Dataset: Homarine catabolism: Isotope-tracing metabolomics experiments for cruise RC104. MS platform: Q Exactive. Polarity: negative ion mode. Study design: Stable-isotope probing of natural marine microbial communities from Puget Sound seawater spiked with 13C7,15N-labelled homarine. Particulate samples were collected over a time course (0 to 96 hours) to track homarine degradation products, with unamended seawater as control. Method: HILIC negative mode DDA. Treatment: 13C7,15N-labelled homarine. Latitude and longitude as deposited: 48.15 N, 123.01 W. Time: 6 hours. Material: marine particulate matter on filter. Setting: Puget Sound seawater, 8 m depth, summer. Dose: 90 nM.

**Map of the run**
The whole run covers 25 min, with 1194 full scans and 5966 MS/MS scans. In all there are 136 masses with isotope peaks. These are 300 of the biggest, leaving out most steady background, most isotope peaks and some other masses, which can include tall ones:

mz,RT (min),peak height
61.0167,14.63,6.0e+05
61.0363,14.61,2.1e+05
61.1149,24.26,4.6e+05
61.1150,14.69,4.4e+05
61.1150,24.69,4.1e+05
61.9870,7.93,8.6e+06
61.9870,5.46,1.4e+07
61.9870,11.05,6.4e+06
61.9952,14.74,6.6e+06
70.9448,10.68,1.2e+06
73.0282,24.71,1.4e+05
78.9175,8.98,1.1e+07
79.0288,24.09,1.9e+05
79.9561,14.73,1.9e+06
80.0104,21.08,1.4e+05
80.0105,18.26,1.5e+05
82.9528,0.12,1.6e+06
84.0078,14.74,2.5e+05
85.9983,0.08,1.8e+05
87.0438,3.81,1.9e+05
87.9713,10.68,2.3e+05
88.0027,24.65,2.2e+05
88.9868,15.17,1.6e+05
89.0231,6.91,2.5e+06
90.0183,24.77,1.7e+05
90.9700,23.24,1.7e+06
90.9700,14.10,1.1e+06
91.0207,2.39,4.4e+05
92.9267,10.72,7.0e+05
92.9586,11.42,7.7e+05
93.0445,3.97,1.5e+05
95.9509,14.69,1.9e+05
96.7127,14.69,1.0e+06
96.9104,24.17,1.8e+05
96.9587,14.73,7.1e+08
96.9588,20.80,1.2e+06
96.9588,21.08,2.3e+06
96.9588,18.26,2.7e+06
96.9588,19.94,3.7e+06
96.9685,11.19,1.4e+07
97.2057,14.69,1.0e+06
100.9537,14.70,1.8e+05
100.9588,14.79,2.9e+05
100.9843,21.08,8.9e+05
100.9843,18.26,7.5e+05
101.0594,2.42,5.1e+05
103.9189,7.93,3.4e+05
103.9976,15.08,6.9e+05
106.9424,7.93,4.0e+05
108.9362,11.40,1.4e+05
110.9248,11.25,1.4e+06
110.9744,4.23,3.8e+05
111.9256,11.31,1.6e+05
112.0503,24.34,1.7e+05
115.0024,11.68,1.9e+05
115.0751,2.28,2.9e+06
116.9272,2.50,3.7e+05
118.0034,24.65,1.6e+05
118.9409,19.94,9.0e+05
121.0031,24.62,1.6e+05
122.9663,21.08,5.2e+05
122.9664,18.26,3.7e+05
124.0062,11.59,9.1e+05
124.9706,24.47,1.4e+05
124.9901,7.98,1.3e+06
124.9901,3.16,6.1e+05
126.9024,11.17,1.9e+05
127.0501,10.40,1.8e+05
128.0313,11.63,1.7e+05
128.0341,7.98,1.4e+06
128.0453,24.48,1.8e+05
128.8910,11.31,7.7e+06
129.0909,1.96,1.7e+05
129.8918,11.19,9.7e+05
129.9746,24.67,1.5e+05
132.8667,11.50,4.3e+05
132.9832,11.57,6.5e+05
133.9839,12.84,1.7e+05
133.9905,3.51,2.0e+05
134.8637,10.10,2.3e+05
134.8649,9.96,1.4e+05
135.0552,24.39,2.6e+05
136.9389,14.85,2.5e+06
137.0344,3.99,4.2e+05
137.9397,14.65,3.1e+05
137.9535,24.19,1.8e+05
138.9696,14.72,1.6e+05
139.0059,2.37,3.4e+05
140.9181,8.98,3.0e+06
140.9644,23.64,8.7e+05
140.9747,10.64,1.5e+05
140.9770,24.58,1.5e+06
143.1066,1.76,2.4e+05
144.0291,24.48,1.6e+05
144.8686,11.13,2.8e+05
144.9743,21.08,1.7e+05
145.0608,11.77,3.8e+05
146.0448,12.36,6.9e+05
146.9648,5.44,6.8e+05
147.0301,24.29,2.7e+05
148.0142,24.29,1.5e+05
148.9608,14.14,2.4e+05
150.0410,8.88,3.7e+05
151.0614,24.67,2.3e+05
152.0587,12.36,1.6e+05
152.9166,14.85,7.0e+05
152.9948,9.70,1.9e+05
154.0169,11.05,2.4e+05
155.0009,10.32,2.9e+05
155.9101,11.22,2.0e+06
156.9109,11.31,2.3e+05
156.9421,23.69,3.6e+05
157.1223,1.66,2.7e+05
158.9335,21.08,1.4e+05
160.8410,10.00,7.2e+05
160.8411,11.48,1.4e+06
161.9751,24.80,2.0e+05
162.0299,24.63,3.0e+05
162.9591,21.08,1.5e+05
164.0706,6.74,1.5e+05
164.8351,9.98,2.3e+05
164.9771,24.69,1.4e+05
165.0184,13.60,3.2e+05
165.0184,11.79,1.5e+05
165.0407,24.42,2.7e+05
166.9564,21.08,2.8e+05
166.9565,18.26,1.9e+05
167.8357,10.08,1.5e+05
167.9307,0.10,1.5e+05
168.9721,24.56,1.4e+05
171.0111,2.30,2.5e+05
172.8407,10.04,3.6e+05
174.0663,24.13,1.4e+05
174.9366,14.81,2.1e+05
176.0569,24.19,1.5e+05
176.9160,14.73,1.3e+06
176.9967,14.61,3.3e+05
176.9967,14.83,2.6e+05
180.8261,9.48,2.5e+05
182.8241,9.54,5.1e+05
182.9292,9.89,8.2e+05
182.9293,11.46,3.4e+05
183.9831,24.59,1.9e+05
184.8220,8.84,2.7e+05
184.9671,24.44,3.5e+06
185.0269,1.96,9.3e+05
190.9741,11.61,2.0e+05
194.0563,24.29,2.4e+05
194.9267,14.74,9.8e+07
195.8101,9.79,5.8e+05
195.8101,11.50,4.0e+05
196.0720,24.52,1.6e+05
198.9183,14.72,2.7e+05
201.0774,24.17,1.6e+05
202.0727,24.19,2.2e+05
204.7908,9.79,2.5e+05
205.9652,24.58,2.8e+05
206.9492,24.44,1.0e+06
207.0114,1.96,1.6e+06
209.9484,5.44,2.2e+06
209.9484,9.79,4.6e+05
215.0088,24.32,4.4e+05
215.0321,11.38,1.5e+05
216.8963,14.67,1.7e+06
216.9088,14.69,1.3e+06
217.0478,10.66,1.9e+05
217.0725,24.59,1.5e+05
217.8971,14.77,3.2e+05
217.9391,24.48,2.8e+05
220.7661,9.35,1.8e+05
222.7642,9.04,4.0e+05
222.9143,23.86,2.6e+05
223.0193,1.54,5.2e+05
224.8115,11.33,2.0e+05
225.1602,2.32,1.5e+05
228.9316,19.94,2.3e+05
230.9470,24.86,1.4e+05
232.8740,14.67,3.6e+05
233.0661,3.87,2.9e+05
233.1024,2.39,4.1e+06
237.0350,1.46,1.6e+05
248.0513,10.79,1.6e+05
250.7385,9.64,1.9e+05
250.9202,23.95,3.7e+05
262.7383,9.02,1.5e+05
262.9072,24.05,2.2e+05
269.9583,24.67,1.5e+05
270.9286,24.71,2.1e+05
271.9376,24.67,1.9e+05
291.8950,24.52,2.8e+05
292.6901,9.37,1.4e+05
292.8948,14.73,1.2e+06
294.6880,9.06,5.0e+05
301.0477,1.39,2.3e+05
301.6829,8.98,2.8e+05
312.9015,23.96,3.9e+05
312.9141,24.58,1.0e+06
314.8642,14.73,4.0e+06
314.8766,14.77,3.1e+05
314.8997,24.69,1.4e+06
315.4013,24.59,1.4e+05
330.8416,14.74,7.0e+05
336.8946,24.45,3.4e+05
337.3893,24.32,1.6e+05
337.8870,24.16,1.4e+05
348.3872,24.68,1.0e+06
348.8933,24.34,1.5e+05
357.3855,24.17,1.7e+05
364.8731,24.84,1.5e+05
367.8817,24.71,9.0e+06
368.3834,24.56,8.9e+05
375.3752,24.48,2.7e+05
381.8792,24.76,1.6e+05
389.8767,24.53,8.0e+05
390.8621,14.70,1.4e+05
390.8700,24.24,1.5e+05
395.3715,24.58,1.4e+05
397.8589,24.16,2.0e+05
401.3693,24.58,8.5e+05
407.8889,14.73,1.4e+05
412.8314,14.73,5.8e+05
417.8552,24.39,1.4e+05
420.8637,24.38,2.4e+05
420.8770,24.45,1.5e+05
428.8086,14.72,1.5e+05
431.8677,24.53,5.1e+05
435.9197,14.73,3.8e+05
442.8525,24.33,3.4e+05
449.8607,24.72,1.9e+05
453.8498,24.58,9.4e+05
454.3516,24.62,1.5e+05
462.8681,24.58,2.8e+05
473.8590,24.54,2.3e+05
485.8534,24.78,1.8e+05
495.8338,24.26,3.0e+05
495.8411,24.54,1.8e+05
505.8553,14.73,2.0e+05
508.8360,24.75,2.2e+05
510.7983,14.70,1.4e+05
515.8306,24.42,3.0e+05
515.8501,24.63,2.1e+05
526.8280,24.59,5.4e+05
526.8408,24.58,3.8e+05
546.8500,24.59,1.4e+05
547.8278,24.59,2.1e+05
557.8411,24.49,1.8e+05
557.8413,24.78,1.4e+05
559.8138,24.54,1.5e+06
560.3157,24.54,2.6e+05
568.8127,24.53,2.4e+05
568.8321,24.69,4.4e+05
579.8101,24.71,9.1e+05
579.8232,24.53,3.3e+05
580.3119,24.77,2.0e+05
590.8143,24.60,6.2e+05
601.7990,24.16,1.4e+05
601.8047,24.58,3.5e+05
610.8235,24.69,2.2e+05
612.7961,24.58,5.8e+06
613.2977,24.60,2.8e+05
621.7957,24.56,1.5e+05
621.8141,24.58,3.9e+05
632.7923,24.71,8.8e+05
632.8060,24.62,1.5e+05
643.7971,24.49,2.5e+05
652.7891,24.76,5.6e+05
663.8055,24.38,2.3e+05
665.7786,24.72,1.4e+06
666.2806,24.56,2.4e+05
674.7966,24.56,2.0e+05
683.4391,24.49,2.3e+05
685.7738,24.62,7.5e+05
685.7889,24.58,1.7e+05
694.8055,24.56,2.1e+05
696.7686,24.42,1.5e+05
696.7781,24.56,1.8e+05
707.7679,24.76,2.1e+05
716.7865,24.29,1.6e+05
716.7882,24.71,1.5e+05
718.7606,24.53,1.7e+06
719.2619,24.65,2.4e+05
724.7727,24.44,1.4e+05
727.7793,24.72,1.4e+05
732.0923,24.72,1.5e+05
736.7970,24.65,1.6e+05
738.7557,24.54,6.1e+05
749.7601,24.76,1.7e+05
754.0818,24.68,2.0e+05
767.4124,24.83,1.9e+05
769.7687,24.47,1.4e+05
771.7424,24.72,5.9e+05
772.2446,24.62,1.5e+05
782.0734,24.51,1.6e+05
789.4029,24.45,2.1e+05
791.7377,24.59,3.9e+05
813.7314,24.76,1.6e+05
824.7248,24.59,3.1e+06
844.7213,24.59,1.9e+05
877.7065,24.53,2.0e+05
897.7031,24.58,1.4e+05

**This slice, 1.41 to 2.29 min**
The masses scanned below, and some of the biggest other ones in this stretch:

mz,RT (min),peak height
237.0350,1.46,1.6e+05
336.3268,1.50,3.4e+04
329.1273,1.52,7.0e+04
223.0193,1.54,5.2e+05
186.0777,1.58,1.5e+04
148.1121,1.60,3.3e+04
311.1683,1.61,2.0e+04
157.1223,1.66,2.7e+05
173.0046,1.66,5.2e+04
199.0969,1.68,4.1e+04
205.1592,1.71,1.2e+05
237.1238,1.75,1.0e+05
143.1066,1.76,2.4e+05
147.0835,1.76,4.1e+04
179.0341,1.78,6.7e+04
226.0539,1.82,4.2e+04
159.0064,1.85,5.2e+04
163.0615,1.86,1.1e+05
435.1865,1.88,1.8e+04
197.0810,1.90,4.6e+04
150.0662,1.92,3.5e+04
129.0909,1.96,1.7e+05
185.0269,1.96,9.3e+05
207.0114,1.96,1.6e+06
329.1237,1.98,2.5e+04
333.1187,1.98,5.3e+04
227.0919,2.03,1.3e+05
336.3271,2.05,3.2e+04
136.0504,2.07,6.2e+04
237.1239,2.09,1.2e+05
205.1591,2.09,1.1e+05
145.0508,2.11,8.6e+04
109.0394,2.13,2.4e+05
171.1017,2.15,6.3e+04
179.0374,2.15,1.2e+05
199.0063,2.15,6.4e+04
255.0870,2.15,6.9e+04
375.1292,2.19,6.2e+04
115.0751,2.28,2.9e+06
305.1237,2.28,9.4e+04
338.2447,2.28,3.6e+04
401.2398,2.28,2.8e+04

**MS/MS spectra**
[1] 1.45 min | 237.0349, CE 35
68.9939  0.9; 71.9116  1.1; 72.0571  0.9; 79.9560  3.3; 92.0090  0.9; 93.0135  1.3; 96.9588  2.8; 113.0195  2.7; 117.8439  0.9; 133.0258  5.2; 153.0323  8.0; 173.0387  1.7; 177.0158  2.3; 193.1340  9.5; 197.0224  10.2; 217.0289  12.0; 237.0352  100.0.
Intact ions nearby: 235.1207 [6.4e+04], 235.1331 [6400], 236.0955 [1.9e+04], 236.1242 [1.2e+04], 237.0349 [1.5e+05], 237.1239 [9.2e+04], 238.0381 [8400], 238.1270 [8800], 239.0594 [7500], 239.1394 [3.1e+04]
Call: Neutral losses: HF to 217.0289.

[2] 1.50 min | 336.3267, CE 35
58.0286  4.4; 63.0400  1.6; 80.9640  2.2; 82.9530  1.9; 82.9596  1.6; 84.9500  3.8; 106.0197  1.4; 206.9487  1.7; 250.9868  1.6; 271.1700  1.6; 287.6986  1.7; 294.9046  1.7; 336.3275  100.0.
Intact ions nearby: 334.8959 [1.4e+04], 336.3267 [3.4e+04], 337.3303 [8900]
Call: Ion formula probably C22H42NO-. A better scan would help confirm this.

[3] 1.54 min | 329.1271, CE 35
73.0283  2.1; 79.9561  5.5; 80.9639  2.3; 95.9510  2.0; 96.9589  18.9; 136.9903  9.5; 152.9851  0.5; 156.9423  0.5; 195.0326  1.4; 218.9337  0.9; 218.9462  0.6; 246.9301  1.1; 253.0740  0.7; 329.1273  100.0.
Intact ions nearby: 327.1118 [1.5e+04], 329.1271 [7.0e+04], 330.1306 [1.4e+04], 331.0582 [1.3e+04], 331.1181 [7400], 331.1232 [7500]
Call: C12H25O8S-; most likely C12H26O8S as [M-H]-. No structure assigned.

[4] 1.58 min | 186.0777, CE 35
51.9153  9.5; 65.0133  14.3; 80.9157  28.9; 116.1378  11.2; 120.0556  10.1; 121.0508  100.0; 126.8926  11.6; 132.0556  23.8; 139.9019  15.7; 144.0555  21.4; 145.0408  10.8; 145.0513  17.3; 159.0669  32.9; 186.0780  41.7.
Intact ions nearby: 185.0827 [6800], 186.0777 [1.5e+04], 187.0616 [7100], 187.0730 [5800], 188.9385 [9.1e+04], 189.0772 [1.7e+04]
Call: Ion formula C9H8N5-; adduct and structure open. A better scan would help confirm this.

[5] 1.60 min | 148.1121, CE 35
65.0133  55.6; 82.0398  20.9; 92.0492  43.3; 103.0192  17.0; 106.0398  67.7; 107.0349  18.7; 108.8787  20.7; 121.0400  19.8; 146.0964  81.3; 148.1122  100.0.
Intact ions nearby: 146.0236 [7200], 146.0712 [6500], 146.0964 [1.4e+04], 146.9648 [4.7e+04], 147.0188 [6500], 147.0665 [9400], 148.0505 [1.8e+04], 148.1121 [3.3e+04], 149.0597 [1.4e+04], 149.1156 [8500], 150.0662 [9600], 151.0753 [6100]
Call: Neutral losses: C4H8 to 92.0492.

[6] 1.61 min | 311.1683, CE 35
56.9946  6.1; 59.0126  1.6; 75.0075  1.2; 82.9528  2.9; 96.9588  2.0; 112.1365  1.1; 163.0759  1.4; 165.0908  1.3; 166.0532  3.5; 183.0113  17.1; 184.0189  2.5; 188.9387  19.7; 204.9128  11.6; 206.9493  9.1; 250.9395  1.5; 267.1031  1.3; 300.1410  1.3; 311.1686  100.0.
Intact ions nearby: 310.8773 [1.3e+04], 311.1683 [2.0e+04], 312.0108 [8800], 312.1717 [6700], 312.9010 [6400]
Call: C17H27O3S-; most likely C17H28O3S as [M-H]-. No structure assigned.

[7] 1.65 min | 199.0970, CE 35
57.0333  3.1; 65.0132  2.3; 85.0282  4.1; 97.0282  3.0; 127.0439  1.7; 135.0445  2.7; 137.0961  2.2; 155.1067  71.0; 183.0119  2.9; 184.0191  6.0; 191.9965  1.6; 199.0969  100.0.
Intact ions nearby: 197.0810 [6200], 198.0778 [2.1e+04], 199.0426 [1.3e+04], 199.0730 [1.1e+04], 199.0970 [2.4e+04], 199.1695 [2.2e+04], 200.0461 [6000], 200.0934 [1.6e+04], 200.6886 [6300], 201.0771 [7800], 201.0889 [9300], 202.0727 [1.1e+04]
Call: Ion formula C10H15O4-; adduct and structure open. A better scan would help confirm this. The spectrum may be mixed.

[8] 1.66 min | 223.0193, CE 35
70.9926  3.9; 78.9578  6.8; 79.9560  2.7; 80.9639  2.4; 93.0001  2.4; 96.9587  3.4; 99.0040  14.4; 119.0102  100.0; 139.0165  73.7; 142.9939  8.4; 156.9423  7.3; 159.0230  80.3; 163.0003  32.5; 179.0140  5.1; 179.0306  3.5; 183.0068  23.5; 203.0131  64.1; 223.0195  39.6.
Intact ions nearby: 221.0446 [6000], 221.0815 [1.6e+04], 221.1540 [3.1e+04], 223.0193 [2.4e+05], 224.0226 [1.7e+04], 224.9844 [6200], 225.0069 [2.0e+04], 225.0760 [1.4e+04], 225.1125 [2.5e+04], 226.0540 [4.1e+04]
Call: Ion formula probably C6H5F6O2-.

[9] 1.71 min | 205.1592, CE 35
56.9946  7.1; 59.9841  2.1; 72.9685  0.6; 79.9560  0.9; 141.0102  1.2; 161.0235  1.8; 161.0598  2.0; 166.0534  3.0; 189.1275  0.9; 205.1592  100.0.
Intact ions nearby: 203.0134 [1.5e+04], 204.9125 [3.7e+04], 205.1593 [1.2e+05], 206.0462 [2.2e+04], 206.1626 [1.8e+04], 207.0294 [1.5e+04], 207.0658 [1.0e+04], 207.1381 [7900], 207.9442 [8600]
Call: Ion formula probably C14H21O-. May be an in-source fragment.

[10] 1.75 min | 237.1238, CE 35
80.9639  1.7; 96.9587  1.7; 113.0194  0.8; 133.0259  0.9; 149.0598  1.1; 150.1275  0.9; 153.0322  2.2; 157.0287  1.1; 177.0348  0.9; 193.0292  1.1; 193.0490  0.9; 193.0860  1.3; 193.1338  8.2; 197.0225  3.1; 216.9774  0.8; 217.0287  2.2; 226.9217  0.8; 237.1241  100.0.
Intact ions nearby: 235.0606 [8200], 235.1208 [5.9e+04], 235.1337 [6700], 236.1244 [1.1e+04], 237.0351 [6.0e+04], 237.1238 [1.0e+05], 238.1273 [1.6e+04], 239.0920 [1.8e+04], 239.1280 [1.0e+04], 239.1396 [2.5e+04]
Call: Ion formula probably C12H17N2O3-.

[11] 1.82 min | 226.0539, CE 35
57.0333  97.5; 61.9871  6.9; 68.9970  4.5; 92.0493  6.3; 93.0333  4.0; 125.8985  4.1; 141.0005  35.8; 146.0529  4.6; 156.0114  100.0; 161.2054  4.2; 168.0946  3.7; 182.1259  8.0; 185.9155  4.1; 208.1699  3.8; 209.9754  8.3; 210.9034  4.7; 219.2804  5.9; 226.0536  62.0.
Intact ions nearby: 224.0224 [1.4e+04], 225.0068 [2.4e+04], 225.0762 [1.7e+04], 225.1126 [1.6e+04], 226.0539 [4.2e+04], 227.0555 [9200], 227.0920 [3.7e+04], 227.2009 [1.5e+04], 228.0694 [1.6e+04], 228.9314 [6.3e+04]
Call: Ion formula probably C10H12NO3S-. The call may need more than this one scan.

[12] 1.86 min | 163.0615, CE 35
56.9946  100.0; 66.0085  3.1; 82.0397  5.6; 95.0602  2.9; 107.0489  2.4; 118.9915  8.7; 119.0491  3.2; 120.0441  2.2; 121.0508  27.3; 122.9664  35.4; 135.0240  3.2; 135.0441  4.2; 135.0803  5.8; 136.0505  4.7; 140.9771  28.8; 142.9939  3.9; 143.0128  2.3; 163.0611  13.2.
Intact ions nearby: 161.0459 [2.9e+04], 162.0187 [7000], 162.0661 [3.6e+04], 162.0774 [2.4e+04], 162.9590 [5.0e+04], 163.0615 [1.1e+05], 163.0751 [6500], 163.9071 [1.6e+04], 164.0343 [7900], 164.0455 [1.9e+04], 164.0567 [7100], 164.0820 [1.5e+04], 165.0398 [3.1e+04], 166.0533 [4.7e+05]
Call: Ion formula probably C6H11O5-. The call may need more than this one scan. Much of the strong signal is not assigned to this ion.

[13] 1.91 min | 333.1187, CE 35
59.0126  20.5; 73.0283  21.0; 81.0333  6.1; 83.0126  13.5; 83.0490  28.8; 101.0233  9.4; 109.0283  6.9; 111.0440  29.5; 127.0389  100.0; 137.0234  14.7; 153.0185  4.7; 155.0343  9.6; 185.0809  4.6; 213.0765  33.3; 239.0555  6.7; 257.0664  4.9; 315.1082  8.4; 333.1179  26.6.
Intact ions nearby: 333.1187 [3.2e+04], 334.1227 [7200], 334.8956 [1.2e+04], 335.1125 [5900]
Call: Ion formula C14H21O9-; adduct and structure open.

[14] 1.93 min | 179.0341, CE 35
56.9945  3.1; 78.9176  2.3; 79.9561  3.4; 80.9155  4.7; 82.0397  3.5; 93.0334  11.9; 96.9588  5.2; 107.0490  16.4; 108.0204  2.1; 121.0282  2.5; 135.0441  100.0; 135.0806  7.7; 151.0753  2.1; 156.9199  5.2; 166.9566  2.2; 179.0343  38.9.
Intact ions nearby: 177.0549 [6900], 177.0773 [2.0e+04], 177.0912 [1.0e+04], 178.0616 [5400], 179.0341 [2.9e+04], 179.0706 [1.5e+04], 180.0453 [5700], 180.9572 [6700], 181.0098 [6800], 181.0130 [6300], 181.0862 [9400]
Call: Neutral losses: CO2 to 135.0441, C3H2O3 to 93.0334.

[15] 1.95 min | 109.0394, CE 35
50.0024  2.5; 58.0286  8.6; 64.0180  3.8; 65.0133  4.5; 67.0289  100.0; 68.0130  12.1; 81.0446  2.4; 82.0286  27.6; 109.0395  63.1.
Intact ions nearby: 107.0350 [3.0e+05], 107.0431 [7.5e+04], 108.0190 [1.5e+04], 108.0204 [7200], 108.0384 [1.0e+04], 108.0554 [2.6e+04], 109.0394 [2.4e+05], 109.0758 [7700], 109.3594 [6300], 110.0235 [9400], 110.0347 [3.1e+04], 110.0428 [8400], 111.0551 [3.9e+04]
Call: Neutral losses: HCN to 82.0286, C2H2O to 67.0289.

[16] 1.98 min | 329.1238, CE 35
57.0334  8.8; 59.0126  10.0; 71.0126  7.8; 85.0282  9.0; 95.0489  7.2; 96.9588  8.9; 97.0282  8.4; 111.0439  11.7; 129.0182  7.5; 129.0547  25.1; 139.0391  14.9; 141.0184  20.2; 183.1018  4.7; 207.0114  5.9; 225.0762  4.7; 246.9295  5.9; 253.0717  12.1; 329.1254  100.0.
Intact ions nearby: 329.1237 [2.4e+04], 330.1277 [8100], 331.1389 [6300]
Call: Ion formula probably C15H21O8-.

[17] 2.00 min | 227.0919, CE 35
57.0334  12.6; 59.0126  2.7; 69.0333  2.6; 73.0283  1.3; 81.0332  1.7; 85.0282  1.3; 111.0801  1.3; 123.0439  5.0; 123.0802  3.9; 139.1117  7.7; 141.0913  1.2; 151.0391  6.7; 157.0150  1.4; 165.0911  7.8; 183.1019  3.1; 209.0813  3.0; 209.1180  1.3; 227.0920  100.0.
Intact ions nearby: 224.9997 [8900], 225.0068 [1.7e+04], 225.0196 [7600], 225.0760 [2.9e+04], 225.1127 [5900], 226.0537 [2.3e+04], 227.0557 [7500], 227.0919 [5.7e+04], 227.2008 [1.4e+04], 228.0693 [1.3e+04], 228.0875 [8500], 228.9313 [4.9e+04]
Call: Ion formula probably C11H15O5-.

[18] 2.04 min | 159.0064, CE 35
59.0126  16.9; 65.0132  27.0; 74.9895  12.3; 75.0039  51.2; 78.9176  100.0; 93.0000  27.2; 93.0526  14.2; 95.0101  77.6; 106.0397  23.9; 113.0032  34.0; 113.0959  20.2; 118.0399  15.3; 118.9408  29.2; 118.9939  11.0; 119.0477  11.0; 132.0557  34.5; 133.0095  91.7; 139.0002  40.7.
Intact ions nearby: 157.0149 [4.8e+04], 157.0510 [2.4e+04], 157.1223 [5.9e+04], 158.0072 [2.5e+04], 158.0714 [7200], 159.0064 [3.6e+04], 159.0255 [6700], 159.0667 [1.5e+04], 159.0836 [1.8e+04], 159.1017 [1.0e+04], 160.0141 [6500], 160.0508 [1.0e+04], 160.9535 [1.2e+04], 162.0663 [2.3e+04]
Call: Ion formula C7H4NaO3-; adduct and structure open. Another ion of the same compound would help confirm this. Much of the strong signal is not assigned to this ion. The spectrum may be mixed.

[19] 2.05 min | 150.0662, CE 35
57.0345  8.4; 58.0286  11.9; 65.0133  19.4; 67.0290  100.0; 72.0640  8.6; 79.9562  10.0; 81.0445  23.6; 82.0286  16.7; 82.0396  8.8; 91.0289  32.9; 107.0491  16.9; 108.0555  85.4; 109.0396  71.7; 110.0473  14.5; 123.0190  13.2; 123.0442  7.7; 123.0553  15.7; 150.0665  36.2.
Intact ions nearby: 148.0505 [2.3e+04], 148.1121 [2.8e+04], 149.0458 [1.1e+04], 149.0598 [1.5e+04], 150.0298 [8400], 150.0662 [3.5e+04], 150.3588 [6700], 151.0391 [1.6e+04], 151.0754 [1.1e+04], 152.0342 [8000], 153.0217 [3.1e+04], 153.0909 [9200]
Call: Neutral losses: HCN to 123.0553, C2H2O to 108.0555. Fragments with one fitting formula: 57.0345 C3H5O-.

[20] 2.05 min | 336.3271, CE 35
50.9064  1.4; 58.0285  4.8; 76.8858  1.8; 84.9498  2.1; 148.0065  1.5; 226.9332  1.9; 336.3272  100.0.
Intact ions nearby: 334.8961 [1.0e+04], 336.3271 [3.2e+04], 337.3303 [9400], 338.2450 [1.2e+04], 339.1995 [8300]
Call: Ion formula probably C22H42NO-. A better scan would help confirm this.

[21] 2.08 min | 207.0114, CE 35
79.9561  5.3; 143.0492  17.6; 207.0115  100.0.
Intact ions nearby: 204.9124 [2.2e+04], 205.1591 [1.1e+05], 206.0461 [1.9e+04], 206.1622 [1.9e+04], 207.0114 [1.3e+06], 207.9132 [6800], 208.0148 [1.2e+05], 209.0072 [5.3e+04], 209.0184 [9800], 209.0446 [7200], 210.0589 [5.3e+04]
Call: Ion formula C10H7O3S-; adduct and structure open. A better scan would help confirm this.

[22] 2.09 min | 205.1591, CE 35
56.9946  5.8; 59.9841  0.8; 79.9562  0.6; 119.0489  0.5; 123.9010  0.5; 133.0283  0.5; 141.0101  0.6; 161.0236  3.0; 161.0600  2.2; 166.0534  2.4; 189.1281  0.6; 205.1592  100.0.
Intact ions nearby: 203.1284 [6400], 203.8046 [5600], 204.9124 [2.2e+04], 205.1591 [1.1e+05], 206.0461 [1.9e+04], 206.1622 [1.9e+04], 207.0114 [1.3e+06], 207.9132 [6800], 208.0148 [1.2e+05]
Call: Ion formula probably C14H21O-. May be an in-source fragment.

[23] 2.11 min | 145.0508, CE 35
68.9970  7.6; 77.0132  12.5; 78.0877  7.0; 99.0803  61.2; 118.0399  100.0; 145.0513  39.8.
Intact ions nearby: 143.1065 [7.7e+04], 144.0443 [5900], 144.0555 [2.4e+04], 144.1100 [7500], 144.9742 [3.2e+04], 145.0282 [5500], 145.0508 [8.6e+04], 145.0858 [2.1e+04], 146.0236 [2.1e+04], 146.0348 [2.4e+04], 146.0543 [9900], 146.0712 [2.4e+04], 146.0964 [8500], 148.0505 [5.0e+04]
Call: Ion formula probably C6H9O4-. Much of the strong signal is not assigned to this ion.

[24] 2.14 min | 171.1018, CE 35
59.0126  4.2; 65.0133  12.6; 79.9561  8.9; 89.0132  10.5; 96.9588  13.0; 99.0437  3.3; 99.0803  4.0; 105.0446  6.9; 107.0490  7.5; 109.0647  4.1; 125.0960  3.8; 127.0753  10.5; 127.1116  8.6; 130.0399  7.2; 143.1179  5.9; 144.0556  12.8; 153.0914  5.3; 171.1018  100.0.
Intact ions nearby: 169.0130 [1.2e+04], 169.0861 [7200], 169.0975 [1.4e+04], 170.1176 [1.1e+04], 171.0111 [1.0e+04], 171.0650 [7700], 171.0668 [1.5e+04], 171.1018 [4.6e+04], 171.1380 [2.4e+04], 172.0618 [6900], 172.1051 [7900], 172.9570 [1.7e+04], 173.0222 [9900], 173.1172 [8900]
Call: Ion formula C9H15O3-; adduct and structure open. A better scan would help confirm this. The spectrum may be mixed.

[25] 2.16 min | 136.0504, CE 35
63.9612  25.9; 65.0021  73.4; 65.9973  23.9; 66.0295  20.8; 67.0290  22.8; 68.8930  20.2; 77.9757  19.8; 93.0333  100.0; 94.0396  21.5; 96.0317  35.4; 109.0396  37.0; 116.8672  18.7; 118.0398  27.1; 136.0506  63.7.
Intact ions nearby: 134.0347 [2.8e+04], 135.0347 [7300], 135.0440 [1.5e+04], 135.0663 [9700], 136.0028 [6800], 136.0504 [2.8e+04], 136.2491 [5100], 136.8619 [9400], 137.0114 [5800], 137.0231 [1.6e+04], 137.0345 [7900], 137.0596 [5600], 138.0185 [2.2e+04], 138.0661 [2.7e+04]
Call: Neutral losses: H2O to 118.0398, HCN to 109.0396.

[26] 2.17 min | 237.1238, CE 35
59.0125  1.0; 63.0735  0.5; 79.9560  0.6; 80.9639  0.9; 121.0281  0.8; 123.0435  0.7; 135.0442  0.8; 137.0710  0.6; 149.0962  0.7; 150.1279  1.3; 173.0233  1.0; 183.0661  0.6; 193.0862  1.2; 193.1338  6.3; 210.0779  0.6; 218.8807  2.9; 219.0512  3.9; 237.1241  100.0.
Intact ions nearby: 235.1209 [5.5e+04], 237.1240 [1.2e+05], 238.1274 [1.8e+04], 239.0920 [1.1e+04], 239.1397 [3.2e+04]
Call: Ion formula C12H17N2O3-; adduct and structure open. A better scan would help confirm this.

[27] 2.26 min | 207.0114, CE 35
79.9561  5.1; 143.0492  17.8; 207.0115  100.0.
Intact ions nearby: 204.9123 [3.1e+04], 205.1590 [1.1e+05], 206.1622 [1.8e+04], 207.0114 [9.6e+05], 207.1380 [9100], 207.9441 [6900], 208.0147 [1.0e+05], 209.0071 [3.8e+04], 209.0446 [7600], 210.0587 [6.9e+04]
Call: Ion formula C10H7O3S-; adduct and structure open. A better scan would help confirm this.

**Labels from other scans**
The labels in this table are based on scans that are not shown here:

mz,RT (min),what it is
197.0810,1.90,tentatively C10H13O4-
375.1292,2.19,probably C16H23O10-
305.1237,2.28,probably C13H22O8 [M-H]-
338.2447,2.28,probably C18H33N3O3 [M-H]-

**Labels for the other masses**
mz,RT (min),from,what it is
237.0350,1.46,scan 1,not assigned
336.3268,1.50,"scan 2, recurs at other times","tentatively C22H42NO- (perhaps background, or a peak's tail)"
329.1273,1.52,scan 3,probably C12H26O8S [M-H]-
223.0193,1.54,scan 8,tentatively C6H5F6O2-
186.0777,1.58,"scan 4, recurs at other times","probably C9H8N5- (perhaps background, or a peak's tail)"
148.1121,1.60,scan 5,not assigned
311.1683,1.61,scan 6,probably C17H28O3S [M-H]-
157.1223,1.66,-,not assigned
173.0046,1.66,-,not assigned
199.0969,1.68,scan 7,probably C10H15O4- (the spectrum may be mixed)
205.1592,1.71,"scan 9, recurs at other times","tentatively C14H21O- (perhaps background, or a peak's tail)"
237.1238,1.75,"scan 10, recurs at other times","tentatively C12H17N2O3- (perhaps background, or a peak's tail)"
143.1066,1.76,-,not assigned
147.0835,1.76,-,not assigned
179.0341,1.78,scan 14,not assigned
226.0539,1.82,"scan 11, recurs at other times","tentatively C10H12NO3S- (perhaps background, or a peak's tail)"
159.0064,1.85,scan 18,probably C7H4NaO3- (the spectrum may be mixed)
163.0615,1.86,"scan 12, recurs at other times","tentatively C6H11O5- (the spectrum may be mixed) (perhaps background, or a peak's tail)"
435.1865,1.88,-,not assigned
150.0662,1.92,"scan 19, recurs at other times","not assigned (perhaps background, or a peak's tail)"
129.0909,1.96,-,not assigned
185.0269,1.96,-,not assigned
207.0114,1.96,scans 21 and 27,probably C10H7O3S-
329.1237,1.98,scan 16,tentatively C15H21O8-
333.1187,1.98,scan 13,probably C14H21O9-
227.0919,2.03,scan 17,tentatively C11H15O5-
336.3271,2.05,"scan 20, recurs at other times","tentatively C22H42NO- (perhaps background, or a peak's tail)"
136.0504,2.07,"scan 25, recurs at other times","not assigned (perhaps background, or a peak's tail)"
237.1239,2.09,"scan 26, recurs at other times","probably C12H17N2O3- (perhaps background, or a peak's tail)"
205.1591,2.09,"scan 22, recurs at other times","tentatively C14H21O- (perhaps background, or a peak's tail)"
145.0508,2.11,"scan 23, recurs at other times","tentatively C6H9O4- (the spectrum may be mixed) (perhaps background, or a peak's tail)"
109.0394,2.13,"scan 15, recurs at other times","not assigned (perhaps background, or a peak's tail)"
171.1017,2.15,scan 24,probably C9H15O3- (the spectrum may be mixed)
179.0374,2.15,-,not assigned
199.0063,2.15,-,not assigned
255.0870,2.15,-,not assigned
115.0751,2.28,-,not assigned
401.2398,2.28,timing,probably [M+NO3]- of the molecule that gives 338.2447 (C18H33N3O3)

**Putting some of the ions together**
- At 2.28 min, 2 masses probably come from one molecule, C18H33N3O3: 338.2447 [M-H]- and 401.2398 [M+NO3]-.